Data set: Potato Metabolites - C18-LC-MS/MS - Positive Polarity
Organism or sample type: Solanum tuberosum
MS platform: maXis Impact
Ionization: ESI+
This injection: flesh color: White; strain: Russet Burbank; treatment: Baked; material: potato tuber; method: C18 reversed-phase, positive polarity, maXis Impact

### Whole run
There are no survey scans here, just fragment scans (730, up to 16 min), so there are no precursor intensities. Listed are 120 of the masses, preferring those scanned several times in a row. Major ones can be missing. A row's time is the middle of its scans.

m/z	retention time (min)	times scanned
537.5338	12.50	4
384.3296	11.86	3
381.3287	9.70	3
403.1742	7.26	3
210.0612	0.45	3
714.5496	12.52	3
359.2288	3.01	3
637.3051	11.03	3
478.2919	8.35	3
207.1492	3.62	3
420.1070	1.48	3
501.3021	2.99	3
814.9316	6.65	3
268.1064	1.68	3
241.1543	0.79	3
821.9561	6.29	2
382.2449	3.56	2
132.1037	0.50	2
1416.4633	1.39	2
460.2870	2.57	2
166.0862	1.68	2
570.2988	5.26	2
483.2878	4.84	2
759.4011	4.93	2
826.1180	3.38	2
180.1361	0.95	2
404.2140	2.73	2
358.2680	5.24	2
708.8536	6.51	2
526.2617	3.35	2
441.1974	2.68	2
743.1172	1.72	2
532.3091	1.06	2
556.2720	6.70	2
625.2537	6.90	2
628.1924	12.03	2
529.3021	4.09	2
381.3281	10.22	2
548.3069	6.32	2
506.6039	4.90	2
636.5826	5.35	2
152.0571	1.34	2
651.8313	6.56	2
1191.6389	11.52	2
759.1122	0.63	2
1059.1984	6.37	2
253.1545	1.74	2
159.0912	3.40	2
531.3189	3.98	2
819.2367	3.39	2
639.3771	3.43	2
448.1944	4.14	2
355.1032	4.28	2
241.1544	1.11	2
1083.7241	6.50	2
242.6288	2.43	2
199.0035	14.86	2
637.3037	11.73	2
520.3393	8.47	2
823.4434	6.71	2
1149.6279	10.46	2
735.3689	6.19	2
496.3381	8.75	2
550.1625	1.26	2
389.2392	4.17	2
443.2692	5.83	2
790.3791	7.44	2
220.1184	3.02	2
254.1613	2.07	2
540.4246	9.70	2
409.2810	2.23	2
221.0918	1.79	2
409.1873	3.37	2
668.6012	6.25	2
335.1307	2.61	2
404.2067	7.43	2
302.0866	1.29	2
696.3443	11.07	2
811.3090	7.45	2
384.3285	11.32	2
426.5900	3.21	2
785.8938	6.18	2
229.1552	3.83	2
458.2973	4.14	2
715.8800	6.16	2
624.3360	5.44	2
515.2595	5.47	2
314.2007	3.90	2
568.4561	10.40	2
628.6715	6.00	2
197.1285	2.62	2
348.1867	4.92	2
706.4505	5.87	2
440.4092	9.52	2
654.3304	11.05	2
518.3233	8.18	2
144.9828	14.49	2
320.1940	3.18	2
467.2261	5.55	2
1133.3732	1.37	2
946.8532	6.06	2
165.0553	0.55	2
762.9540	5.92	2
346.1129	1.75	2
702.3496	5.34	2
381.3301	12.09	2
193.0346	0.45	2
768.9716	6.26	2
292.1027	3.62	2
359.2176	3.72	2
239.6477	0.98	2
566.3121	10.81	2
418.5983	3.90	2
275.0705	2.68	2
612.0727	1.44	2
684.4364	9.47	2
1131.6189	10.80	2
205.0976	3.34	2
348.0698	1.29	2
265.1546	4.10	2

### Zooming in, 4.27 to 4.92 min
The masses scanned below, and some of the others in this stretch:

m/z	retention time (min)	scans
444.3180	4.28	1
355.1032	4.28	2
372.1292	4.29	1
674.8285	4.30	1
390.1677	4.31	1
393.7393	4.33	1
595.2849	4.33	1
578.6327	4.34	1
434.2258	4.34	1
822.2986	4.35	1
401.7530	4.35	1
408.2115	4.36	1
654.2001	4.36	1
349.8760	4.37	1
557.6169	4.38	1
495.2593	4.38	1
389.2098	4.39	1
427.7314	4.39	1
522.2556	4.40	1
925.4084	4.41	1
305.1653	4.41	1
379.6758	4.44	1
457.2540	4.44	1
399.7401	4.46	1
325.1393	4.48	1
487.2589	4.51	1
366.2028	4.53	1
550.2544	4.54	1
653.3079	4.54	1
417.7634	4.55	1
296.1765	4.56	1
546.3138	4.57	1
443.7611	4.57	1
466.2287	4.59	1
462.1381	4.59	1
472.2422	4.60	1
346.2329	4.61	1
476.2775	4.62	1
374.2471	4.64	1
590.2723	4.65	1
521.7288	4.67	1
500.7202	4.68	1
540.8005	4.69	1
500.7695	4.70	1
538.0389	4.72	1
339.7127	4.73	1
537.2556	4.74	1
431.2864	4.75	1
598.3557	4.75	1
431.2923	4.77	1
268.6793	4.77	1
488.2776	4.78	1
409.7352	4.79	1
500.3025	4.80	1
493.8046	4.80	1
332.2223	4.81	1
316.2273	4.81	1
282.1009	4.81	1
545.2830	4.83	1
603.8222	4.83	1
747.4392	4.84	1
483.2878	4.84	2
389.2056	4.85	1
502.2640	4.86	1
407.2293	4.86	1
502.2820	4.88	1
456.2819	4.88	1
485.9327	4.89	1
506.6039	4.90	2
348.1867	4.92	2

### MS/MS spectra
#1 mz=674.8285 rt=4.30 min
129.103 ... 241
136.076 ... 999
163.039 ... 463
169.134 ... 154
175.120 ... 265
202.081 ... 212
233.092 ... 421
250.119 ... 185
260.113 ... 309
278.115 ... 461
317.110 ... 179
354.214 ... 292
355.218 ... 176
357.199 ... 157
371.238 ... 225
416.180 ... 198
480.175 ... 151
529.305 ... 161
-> No confident formula. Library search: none.

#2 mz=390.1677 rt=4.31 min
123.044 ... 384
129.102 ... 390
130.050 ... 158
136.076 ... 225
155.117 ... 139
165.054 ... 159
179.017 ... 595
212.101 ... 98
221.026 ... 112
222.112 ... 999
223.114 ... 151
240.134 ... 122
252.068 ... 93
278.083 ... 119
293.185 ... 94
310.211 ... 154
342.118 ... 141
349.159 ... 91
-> Losses from the precursor: SO3 to 310.211. Fragments with one fitting formula: 130.050 C5H8NO3+. No confident formula. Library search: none.

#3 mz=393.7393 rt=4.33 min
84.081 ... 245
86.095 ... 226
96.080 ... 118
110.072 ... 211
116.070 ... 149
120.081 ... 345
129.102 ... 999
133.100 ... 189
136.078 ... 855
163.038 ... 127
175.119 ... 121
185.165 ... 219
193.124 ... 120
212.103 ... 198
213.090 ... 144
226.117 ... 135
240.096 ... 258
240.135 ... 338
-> Fragments with one fitting formula: 116.070 C5H10NO2+, 86.095 C5H12N+, 84.081 C5H10N+. Commonly read as 86.095 (leucine or isoleucine immonium), 84.081 (lysine or pipecolate immonium), though other structures fit. No confident formula. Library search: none.

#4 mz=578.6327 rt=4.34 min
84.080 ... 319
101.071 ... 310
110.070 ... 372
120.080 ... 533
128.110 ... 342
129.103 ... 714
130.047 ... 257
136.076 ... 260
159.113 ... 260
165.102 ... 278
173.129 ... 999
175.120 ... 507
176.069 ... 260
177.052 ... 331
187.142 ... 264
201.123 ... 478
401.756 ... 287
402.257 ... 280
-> Fragments with one fitting formula: 101.071 C4H9N2O+, 84.080 C5H10N+. Commonly read as 84.080 (lysine or pipecolate immonium), though other structures fit. No confident formula. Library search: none.

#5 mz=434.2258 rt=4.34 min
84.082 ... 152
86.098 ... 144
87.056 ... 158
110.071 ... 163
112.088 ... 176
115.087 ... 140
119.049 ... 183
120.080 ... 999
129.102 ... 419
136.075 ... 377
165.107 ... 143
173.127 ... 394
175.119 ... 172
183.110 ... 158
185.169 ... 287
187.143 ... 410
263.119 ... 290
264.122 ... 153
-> Fragments with one fitting formula: 115.087 C5H11N2O+, 87.056 C3H7N2O+, 84.082 C5H10N+. Commonly read as 84.082 (lysine or pipecolate immonium), though other structures fit. No confident formula. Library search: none.

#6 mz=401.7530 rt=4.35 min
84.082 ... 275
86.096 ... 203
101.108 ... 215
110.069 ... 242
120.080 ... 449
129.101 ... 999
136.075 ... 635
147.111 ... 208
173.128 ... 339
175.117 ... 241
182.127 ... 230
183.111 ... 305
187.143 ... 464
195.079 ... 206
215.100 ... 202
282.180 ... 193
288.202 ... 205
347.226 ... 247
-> Fragments with one fitting formula: 101.108 C5H13N2+, 86.096 C5H12N+, 84.082 C5H10N+. Commonly read as 86.096 (leucine or isoleucine immonium), 84.082 (lysine or pipecolate immonium), though other structures fit. No confident formula. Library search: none.

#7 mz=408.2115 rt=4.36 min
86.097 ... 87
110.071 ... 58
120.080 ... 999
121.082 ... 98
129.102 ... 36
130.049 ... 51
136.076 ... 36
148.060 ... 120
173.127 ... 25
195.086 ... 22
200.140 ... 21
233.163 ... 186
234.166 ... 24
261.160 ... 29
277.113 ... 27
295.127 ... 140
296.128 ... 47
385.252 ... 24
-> Likely formula C20H29N3O6 ([M+H]+, ion C20H30N3O6+). Class: Polypeptides.
Peaks:
  86.097 C5H12N+
  110.071 C5H8N3+
  130.049 C5H8NO3+
  148.060 C5H10NO4+
  295.127 C14H19N2O5+
Candidates for C20H29N3O6 [M+H]+, with the chance of each:
  Leu-Phe-Glu, CC(C)CC(N)C(=O)NC(Cc1ccccc1)C(=O)NC(CCC(=O)O)C(=O)O: 0.28
  Ile-Phe-Glu, CCC(C)C(N)C(=O)NC(Cc1ccccc1)C(=O)NC(CCC(=O)O)C(=O)O: 0.17
  something else: 0.55

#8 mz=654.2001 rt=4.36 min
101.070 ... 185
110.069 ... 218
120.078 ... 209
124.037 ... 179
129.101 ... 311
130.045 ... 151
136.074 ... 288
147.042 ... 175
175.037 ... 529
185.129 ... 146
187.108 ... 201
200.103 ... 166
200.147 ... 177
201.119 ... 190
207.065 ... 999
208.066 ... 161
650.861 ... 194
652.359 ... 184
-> Tentative composition C29H36NO16+. A better scan would help confirm this.

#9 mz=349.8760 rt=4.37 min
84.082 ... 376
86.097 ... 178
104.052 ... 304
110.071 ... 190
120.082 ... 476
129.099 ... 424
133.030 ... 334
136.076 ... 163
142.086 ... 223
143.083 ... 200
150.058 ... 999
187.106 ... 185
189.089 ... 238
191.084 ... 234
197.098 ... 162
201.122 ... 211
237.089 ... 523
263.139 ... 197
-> Fragments with one fitting formula: 86.097 C5H12N+, 84.082 C5H10N+. Commonly read as 86.097 (leucine or isoleucine immonium), 84.082 (lysine or pipecolate immonium), though other structures fit. No confident formula. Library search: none.

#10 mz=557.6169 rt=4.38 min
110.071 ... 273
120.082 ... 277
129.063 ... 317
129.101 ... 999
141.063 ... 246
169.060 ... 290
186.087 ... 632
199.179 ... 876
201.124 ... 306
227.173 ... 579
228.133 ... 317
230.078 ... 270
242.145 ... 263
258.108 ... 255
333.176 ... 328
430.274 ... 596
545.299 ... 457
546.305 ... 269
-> No confident formula. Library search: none.

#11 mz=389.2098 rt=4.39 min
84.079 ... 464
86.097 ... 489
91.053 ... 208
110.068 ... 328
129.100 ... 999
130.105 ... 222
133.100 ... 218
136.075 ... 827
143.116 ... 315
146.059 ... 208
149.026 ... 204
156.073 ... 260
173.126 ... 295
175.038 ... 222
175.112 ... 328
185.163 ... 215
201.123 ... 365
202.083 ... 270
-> Fragments with one fitting formula: 86.097 C5H12N+. Commonly read as 86.097 (leucine or isoleucine immonium), though other structures fit. No confident formula. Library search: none.

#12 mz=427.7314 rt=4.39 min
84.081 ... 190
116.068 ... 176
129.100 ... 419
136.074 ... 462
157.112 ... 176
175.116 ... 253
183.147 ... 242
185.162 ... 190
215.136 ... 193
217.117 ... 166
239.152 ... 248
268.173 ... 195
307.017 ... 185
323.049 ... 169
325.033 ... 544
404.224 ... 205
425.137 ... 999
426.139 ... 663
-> Fragments with one fitting formula: 84.081 C5H10N+. Commonly read as 84.081 (lysine or pipecolate immonium), though other structures fit. No confident formula. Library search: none.

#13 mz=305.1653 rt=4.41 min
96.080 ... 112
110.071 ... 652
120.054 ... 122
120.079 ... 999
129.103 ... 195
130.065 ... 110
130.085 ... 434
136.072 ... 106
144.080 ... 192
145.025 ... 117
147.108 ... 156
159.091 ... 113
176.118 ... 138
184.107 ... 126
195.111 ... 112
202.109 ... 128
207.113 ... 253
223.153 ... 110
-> No confident formula. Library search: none.

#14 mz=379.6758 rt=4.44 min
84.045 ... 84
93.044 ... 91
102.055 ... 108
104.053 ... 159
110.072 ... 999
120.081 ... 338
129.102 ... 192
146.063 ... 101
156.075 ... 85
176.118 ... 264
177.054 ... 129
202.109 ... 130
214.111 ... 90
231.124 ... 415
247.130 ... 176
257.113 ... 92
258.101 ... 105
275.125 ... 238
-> Fragments with one fitting formula: 102.055 C4H8NO2+, 93.044 C5H5N2+, 84.045 C4H6NO+. No confident formula. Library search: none.

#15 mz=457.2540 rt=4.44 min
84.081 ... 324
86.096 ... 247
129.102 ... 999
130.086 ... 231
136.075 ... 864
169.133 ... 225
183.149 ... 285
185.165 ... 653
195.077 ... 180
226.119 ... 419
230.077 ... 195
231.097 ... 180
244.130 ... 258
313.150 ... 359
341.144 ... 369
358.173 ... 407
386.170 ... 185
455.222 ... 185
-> Fragments with one fitting formula: 86.096 C5H12N+, 84.081 C5H10N+. Commonly read as 86.096 (leucine or isoleucine immonium), 84.081 (lysine or pipecolate immonium), though other structures fit. Formula candidates: C22H37N2O8+, score 0.12. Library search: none.

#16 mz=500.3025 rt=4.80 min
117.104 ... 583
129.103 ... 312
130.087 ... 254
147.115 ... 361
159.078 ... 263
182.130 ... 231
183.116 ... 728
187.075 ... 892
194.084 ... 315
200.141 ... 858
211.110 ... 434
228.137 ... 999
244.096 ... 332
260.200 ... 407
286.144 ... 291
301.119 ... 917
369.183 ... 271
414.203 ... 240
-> Tentative composition C29H42NO6+. The call may need more than this one scan.
Peaks:
  130.087 C6H12NO2+
  183.116 C14H15+
  187.075 C12H11O2+
  228.137 C15H18NO+
  244.096 C14H14NO3+
  260.200 C17H26NO+
  286.144 C17H20NO3+
  369.183 C26H25O2+

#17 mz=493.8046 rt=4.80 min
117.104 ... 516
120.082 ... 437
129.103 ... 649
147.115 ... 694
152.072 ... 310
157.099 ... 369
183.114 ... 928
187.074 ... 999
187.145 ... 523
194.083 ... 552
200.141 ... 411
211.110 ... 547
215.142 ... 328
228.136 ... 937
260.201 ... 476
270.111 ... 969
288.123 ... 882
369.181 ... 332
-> Fragments with one fitting formula: 117.104 C5H13N2O+. No confident formula. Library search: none.

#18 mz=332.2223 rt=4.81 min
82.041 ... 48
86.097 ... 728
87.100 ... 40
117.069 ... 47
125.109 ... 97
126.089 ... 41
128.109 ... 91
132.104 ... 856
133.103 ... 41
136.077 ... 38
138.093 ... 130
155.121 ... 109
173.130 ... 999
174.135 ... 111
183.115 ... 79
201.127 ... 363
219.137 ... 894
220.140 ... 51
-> Tentative composition C20H30NO3+. A better scan would help confirm this. Much of the strong signal is not assigned to this ion.

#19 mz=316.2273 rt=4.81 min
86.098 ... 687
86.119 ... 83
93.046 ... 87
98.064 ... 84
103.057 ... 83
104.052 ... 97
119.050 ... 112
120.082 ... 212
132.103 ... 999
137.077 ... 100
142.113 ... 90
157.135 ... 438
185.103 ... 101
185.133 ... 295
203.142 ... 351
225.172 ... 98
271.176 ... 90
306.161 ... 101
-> Tentative composition C20H30NO2+.
Peaks:
  86.098 C5H12N+
  119.050 C8H7O+
  132.103 C6H14NO2+
  185.133 C14H17+
  203.142 C14H19O+

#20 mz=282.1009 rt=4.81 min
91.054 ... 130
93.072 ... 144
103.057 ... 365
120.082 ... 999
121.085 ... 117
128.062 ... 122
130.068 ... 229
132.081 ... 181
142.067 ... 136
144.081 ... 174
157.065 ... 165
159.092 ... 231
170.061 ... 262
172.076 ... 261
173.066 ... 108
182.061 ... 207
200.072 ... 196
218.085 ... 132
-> Losses from the precursor: CH2O2 + H2O to 218.085. Fragments with one fitting formula: 144.081 C10H10N+, 132.081 C9H10N+. No confident formula. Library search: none.

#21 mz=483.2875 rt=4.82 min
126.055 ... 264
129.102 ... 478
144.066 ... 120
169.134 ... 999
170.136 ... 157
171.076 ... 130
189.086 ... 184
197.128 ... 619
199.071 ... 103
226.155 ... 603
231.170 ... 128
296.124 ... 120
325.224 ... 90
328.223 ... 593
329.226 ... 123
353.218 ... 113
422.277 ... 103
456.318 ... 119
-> Fragments with one fitting formula: 144.066 C6H10NO3+. No confident formula. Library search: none.

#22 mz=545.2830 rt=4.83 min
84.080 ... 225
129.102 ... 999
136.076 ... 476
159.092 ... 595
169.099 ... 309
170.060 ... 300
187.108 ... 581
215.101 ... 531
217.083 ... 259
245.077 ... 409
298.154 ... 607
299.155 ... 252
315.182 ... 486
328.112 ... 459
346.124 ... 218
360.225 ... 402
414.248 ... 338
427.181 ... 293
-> Fragments with one fitting formula: 159.092 C10H11N2+, 84.080 C5H10N+. Commonly read as 159.092 (tryptophan immonium), 84.080 (lysine or pipecolate immonium), though other structures fit. No confident formula. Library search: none.

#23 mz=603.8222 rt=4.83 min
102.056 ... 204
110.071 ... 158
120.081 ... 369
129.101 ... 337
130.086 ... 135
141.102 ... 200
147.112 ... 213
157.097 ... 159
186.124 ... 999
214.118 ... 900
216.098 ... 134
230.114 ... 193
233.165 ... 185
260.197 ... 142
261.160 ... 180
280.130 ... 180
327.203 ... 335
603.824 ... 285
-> Fragments with one fitting formula: 147.112 C6H15N2O2+, 102.056 C4H8NO2+. No confident formula. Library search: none.

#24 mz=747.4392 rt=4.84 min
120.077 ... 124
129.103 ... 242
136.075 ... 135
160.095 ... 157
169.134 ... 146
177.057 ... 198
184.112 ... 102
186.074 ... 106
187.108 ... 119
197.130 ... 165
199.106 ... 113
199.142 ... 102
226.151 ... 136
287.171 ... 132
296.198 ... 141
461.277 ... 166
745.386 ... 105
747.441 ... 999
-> Likely formula C36H58N8O9 ([M+H]+, ion C36H59N8O9+). Class: Carboxylic acids and derivatives. A better scan would help confirm this.
Peaks:
  136.075 C8H10NO+
  169.134 C9H17N2O+
  184.112 C13H14N+
  187.108 C8H15N2O3+
  197.130 C10H17N2O2+
  226.151 C6H20N5O4+
  296.198 C15H26N3O3+
  747.441 precursor

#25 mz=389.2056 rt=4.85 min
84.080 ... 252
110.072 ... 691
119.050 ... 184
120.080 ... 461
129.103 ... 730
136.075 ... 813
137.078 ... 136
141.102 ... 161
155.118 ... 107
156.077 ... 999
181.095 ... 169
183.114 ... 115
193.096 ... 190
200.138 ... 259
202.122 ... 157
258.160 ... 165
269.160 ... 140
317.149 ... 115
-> Tentative composition C16H29N4O7+. The call may need more than this one scan.
Peaks:
  84.080 C5H10N+
  110.072 C5H8N3+
  119.050 C8H7O+
  136.075 C8H10NO+
  141.102 C7H13N2O+
  155.118 C8H15N2O+
  156.077 C6H10N3O2+
  183.114 C9H15N2O2+
  200.138 C9H18N3O2+
  258.160 C15H20N3O+

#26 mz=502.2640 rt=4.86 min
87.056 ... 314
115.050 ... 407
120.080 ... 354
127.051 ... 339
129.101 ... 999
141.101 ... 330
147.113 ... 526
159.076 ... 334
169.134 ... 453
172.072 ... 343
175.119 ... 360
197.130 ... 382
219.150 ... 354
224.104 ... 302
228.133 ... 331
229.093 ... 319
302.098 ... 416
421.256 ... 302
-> Fragments with one fitting formula: 87.056 C3H7N2O+. No confident formula. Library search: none.

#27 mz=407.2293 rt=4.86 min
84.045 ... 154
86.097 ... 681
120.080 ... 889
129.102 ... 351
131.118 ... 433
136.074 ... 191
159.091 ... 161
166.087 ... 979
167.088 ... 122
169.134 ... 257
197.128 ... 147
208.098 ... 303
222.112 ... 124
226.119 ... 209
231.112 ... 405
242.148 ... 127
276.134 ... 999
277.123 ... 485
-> Likely formula C20H30N4O5 ([M+H]+, ion C20H31N4O5+).
Peaks:
  84.045 C4H6NO+
  86.097 C5H12N+
  131.118 C6H15N2O+
  159.091 C10H11N2+
  166.087 C9H12NO2+
  169.134 C9H17N2O+
  197.128 C10H17N2O2+
  208.098 C11H14NO3+
  222.112 C12H16NO3+
  226.119 C10H16N3O3+
  231.112 C13H15N2O2+
  276.134 C14H18N3O3+
Candidates for C20H30N4O5 [M+H]+, with the chance of each:
  Leu-Gln-Phe, CC(C)CC(N)C(=O)NC(CCC(N)=O)C(=O)NC(Cc1ccccc1)C(=O)O: 0.07
  Ile-Gln-Phe, CCC(C)C(N)C(=O)NC(CCC(N)=O)C(=O)NC(Cc1ccccc1)C(=O)O: 0.07
  something else: 0.86

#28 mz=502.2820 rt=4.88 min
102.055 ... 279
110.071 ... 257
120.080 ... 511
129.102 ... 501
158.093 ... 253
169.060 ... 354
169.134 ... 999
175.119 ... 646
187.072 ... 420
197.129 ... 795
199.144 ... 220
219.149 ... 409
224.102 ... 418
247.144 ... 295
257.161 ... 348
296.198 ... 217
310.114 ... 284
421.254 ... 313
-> Fragments with one fitting formula: 102.055 C4H8NO2+. No confident formula. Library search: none.

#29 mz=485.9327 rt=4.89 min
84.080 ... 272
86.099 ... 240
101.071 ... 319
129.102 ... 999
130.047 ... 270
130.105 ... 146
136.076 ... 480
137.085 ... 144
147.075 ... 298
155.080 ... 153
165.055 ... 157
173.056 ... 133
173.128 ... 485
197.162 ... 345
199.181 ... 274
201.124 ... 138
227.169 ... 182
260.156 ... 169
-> Fragments with one fitting formula: 101.071 C4H9N2O+, 84.080 C5H10N+. Commonly read as 84.080 (lysine or pipecolate immonium), though other structures fit. No confident formula. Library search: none.

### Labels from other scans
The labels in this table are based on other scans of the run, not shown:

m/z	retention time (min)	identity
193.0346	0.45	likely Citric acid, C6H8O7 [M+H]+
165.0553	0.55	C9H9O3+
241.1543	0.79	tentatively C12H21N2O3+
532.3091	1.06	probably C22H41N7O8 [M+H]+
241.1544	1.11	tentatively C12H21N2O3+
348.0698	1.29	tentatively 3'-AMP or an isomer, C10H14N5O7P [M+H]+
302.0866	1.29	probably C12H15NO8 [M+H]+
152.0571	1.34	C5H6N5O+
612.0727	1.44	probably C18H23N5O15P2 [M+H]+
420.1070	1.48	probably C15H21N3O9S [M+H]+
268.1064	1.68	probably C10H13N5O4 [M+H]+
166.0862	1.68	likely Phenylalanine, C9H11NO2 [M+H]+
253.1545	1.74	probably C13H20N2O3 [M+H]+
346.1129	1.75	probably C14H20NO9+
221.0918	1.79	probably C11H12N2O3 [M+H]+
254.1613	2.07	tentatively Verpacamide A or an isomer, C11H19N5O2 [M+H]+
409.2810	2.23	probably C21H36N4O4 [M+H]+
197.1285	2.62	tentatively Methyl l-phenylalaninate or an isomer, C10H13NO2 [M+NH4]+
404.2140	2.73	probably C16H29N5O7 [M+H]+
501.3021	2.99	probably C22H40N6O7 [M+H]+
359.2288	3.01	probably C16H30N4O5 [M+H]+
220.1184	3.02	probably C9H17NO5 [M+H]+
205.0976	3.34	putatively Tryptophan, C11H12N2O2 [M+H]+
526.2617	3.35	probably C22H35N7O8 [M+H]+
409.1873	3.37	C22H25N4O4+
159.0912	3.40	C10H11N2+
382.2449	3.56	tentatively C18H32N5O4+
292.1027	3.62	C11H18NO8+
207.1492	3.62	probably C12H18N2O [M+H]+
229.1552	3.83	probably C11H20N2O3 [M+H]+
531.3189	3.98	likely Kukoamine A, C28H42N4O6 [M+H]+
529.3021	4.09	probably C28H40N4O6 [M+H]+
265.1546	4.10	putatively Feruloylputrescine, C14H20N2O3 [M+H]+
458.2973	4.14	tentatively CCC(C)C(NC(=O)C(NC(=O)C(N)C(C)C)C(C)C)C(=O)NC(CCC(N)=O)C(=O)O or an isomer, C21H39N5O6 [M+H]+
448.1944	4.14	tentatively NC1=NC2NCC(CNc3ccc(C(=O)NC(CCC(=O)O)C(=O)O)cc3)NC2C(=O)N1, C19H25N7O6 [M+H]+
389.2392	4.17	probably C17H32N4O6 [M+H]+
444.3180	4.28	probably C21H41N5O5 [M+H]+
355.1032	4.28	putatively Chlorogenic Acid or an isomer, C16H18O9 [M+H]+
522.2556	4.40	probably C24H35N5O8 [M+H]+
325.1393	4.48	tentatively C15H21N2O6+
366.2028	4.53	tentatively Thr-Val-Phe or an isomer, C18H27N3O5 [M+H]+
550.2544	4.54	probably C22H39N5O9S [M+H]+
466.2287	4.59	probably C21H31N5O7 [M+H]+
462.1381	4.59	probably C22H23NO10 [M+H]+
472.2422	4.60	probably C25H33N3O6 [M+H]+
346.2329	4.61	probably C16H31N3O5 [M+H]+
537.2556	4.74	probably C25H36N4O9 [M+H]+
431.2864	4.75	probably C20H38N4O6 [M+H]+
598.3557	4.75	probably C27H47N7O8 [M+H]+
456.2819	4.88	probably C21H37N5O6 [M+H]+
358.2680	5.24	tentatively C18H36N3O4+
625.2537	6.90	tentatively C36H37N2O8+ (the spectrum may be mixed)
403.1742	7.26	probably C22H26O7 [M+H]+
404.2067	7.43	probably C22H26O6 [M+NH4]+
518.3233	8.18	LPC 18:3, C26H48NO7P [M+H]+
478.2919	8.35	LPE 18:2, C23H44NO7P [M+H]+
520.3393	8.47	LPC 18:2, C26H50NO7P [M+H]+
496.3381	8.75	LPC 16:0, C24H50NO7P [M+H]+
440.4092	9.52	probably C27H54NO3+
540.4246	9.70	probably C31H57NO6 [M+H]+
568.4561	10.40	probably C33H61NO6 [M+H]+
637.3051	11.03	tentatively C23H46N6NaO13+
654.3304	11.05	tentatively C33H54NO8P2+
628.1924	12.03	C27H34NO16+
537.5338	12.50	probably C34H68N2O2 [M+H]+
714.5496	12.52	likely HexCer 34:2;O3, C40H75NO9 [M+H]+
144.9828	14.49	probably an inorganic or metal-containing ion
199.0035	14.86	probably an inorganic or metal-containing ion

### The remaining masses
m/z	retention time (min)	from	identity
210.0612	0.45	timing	probably [M+NH4]+ of the molecule that gives 193.0346 (likely Citric acid)
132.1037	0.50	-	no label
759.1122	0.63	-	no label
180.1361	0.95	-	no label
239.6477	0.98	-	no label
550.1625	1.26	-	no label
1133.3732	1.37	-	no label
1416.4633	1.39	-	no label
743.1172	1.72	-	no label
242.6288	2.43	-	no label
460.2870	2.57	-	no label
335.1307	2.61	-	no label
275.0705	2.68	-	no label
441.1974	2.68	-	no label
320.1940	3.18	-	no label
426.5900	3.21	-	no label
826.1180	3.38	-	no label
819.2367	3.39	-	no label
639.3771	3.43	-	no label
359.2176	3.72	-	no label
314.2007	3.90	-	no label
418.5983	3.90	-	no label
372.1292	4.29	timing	probably [M+NH4]+ of the molecule that gives 355.1032 (putatively Chlorogenic Acid or an isomer)
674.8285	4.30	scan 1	no label
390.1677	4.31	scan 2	no label
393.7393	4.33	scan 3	no label
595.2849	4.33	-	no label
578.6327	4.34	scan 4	no label
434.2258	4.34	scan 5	no label
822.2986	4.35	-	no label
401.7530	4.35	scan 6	no label
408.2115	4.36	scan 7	probably C20H29N3O6 [M+H]+
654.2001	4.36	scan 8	tentatively C29H36NO16+
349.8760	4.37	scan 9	no label
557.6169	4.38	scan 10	no label
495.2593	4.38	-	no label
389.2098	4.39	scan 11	no label
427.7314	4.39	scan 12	no label
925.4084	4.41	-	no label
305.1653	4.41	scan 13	no label
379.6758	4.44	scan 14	no label
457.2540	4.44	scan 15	no label
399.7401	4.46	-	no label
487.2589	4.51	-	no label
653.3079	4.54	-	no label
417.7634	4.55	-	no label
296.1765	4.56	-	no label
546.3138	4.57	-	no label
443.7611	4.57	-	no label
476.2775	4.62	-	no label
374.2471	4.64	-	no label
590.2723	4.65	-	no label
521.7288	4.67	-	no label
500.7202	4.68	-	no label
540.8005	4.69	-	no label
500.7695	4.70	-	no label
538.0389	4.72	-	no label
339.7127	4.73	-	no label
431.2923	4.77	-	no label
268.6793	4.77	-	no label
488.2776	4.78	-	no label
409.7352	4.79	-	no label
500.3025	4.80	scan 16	tentatively C29H42NO6+
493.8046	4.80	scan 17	no label
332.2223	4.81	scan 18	tentatively C20H30NO3+ (the spectrum may be mixed)
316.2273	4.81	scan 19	tentatively C20H30NO2+
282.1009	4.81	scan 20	no label
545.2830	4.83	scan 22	no label
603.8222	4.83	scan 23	no label
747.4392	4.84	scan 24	probably C36H58N8O9 [M+H]+
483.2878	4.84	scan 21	no label
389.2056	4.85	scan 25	tentatively C16H29N4O7+
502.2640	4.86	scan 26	no label
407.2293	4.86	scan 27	probably C20H30N4O5 [M+H]+
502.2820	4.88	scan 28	no label
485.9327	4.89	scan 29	no label
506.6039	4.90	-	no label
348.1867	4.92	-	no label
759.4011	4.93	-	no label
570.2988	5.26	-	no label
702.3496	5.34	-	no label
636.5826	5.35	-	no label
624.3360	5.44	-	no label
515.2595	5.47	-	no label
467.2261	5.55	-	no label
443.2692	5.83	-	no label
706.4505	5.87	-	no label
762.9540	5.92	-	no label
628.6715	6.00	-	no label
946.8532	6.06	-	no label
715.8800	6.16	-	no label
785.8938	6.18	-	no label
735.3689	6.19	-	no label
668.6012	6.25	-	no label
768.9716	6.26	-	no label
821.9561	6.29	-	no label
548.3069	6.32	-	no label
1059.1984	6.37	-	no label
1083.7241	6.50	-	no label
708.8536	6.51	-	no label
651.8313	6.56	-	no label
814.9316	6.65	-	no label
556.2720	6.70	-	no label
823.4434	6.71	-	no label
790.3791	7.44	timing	probably [2M+NH4]+ of the molecule that gives 404.2067 (C22H26O6)
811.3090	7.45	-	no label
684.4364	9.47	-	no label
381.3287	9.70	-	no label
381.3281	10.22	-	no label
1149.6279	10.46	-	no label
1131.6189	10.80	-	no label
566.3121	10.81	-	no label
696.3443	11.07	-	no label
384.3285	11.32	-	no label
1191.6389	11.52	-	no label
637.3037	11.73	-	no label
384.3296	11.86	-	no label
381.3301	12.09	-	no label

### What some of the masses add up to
- At 0.45 min, 2 masses probably come from one molecule, likely Citric acid (C6H8O7): 193.0346 [M+H]+ and 210.0612 [M+NH4]+.
- At 4.28 min, 2 masses probably come from one molecule, putatively Chlorogenic Acid or an isomer (C16H18O9): 355.1032 [M+H]+ and 372.1292 [M+NH4]+.
- At 7.43 min, 2 masses probably come from one molecule, C22H26O6: 404.2067 [M+NH4]+ and 790.3791 [2M+NH4]+.